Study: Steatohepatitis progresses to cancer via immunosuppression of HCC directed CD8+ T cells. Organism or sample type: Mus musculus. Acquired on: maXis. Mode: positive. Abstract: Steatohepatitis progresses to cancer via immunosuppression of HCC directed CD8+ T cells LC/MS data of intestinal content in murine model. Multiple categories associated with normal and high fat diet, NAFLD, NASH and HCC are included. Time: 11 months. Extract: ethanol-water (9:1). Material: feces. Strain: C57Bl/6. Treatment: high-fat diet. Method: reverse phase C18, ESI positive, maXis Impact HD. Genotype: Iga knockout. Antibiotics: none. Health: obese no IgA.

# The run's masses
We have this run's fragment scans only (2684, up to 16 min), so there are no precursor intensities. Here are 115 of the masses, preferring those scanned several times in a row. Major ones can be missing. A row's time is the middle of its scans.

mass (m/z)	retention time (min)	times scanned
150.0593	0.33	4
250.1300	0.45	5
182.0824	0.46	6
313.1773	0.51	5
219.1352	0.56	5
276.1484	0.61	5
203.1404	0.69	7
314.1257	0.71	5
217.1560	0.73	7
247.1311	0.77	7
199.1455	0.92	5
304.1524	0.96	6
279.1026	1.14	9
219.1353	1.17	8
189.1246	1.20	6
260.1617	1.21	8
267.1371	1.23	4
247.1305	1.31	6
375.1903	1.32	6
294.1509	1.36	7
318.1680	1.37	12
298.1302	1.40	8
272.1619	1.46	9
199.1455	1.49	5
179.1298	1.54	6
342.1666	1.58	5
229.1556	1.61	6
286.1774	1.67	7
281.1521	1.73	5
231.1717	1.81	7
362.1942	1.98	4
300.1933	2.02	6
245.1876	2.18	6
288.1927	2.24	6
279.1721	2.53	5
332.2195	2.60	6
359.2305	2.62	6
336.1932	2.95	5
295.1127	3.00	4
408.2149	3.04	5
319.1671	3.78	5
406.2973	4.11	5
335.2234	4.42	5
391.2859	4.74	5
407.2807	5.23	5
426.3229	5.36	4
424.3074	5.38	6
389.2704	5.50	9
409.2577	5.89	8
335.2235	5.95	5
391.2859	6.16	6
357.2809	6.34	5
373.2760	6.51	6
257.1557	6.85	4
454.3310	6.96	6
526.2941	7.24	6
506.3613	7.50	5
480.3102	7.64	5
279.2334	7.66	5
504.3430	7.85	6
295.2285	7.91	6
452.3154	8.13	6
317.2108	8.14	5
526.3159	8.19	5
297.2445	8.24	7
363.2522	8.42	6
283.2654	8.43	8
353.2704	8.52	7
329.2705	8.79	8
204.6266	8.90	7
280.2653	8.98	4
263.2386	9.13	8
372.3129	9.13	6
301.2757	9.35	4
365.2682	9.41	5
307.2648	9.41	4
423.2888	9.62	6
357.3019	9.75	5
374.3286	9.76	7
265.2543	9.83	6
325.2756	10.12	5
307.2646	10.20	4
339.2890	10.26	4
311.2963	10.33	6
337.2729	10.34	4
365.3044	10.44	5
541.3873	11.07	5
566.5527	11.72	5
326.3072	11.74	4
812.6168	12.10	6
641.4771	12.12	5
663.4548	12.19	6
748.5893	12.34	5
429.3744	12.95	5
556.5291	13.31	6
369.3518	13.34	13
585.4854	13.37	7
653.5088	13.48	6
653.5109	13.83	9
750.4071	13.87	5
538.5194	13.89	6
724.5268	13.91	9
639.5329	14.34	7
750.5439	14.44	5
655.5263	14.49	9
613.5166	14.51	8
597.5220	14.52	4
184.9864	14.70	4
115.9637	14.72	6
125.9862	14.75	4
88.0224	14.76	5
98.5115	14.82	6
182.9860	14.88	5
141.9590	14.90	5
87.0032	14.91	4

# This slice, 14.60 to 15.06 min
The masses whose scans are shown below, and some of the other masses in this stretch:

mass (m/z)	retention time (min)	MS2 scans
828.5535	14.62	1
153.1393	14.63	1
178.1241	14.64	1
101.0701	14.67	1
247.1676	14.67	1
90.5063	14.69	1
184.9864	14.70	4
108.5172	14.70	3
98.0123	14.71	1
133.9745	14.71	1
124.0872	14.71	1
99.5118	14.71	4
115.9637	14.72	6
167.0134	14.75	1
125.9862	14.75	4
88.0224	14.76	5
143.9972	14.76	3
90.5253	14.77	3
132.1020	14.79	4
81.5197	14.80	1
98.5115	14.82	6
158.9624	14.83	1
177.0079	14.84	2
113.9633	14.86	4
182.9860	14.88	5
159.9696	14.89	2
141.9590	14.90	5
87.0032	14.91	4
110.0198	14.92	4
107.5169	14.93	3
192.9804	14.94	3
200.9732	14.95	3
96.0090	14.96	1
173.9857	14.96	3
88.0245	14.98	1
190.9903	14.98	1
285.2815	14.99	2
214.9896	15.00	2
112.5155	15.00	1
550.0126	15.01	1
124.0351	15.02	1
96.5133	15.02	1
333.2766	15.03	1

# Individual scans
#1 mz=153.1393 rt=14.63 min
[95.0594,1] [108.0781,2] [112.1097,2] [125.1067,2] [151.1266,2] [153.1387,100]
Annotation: Ion formula C9H17N2+; adduct and structure open.

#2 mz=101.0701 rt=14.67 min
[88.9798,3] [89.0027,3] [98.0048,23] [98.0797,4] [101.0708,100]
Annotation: Tentative composition C4H9N2O+.

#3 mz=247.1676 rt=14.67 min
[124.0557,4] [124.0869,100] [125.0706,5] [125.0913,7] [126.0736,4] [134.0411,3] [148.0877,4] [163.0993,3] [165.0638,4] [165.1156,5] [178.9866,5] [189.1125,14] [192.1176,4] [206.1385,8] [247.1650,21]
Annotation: Ion formula C12H19N6+; adduct and structure open. This scan alone may not settle the call.
Annotated peaks: m/z 247.1650 C12H19N6+ precursor; m/z 189.1125 C10H13N4+ (C2H6N2 lost); m/z 124.0869 C6H10N3+

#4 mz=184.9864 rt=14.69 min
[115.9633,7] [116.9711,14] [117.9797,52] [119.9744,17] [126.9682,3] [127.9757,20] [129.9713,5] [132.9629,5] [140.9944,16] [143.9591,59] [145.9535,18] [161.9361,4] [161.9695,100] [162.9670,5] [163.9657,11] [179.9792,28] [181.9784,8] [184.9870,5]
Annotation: Likely inorganic or metal-containing ion.

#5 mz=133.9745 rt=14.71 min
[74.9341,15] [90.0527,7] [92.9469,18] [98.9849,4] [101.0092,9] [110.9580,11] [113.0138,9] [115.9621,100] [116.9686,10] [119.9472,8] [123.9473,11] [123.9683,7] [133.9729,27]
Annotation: Likely inorganic or metal-containing ion.

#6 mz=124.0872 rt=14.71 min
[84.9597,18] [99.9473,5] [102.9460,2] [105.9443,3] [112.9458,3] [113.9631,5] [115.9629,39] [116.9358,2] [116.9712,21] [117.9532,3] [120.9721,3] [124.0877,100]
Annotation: Likely inorganic or metal-containing ion.

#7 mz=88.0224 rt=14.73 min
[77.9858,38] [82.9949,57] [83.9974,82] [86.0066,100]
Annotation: Ion formula C3H6NS+; adduct and structure open. This scan alone may not settle the call.

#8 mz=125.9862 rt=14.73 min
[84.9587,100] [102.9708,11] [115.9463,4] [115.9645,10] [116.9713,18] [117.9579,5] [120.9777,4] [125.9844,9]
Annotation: Likely inorganic or metal-containing ion.

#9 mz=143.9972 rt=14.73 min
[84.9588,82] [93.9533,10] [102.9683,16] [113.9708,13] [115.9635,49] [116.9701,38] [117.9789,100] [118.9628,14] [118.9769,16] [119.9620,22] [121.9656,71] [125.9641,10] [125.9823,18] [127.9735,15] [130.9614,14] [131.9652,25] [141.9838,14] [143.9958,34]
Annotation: Likely inorganic or metal-containing ion.

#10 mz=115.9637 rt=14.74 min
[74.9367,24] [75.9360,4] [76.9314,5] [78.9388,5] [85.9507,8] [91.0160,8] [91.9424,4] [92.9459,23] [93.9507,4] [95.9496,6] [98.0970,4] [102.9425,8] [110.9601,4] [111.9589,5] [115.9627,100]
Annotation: Likely inorganic or metal-containing ion.

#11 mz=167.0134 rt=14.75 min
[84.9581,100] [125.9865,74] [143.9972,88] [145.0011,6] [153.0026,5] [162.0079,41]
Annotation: Likely inorganic or metal-containing ion.

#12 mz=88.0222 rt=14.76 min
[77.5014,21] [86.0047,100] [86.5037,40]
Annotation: Ion formula C3H6NS+; adduct and structure open. This scan alone may not settle the call.

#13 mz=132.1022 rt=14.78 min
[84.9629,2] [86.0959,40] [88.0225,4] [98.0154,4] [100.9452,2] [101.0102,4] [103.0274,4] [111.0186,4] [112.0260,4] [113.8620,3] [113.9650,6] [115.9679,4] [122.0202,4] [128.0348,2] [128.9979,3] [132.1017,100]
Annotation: C6H14NO2+; most likely C6H13NO2 as [M+H]+. No structure assigned. This scan alone may not settle the call.
Structure candidates for C6H13NO2 [M+H]+, most likely first: 0.08 Leucine, CC(C)CC(N)C(=O)O; 0.03 Isoleucine, CCC(C)C(N)C(=O)O; 0.89 not listed
Annotated peaks: m/z 132.1017 C6H14NO2+ precursor; m/z 86.0959 C5H12N+ (CH2O2 lost)

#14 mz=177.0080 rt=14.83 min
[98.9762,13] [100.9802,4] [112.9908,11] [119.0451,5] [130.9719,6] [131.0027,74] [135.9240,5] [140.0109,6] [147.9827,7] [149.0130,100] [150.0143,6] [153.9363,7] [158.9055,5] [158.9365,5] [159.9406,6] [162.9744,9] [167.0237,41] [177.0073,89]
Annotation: Likely metal adduct ion.

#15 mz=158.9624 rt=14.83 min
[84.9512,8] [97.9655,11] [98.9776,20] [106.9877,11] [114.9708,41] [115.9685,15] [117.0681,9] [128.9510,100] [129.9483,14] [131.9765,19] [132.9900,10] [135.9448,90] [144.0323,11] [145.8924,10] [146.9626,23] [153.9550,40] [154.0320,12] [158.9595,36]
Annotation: Likely salt cluster ion.

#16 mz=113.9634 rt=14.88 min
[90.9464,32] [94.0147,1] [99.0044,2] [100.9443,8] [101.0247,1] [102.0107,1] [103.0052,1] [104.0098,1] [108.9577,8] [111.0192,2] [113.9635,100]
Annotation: Likely inorganic or metal-containing ion.

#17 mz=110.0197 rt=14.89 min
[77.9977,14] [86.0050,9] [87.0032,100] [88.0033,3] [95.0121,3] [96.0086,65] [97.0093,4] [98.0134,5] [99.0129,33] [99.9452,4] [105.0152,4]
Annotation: Likely inorganic or metal-containing ion.

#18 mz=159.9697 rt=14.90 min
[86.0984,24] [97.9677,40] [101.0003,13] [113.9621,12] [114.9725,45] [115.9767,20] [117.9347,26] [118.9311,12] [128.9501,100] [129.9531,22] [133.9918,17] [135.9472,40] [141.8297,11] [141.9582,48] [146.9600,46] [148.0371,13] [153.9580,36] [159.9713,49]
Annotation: Likely inorganic or metal-containing ion.

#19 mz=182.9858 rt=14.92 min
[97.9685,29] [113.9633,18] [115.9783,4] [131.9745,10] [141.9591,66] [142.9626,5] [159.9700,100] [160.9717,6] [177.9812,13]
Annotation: Likely inorganic or metal-containing ion.

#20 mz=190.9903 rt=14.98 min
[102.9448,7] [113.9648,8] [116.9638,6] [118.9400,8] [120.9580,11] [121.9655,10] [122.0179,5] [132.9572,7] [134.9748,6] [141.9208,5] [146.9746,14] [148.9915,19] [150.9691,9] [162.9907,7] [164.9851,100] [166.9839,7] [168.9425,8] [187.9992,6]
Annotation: Likely inorganic or metal-containing ion.

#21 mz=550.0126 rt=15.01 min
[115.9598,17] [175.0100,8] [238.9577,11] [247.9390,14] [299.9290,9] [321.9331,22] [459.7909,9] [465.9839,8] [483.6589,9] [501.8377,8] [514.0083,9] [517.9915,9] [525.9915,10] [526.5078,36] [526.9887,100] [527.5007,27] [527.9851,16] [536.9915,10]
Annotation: Likely inorganic or metal-containing ion.

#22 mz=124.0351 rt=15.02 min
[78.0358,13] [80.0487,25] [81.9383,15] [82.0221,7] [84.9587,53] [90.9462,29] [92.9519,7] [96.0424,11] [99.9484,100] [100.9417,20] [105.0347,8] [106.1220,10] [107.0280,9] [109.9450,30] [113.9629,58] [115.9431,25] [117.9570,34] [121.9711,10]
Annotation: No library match. No formula scored well.

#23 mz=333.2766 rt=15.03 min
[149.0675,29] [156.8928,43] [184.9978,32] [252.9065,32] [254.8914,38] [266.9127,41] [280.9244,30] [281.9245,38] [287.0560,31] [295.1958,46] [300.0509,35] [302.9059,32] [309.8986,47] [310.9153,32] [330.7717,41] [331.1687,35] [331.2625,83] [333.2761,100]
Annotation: Tentative composition C20H38NaO2+. This ion alone may not settle the call. Much of the strong signal is not assigned to this ion.

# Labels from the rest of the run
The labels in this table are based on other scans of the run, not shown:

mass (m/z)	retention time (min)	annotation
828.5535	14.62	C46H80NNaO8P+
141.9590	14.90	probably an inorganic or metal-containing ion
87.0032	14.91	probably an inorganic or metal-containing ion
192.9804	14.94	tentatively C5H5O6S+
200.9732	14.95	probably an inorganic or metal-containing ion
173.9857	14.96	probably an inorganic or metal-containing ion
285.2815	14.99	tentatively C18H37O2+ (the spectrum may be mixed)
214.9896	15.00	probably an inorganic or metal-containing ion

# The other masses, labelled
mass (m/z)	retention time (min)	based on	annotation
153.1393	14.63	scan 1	probably C9H17N2+
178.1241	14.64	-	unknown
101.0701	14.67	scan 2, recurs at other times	tentatively C4H9N2O+ (perhaps background, or a peak's tail)
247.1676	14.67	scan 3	probably C12H19N6+
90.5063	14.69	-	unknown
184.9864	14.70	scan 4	probably an inorganic or metal-containing ion
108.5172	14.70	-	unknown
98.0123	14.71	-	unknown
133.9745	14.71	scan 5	probably an inorganic or metal-containing ion
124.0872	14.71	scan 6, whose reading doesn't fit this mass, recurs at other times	unknown (perhaps background, or a peak's tail)
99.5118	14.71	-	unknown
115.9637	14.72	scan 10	probably an inorganic or metal-containing ion
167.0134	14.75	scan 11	probably an inorganic or metal-containing ion
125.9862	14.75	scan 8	probably an inorganic or metal-containing ion
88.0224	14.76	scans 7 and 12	probably C3H6NS+
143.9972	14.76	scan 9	probably an inorganic or metal-containing ion
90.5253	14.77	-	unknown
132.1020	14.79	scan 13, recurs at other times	probably C6H13NO2 [M+H]+ (perhaps background, or a peak's tail)
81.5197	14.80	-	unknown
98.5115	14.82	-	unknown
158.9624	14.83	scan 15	probably a salt cluster ion
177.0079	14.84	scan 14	probably a metal adduct ion
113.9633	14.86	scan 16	probably an inorganic or metal-containing ion
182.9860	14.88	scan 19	probably an inorganic or metal-containing ion
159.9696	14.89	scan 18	probably an inorganic or metal-containing ion
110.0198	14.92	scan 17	probably an inorganic or metal-containing ion
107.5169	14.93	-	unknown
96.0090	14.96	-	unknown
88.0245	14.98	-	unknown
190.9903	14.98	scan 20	probably an inorganic or metal-containing ion
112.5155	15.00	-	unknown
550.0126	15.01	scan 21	probably an inorganic or metal-containing ion
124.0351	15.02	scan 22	unknown
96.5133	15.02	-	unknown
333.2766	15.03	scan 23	tentatively C20H38NaO2+ (the spectrum may be mixed)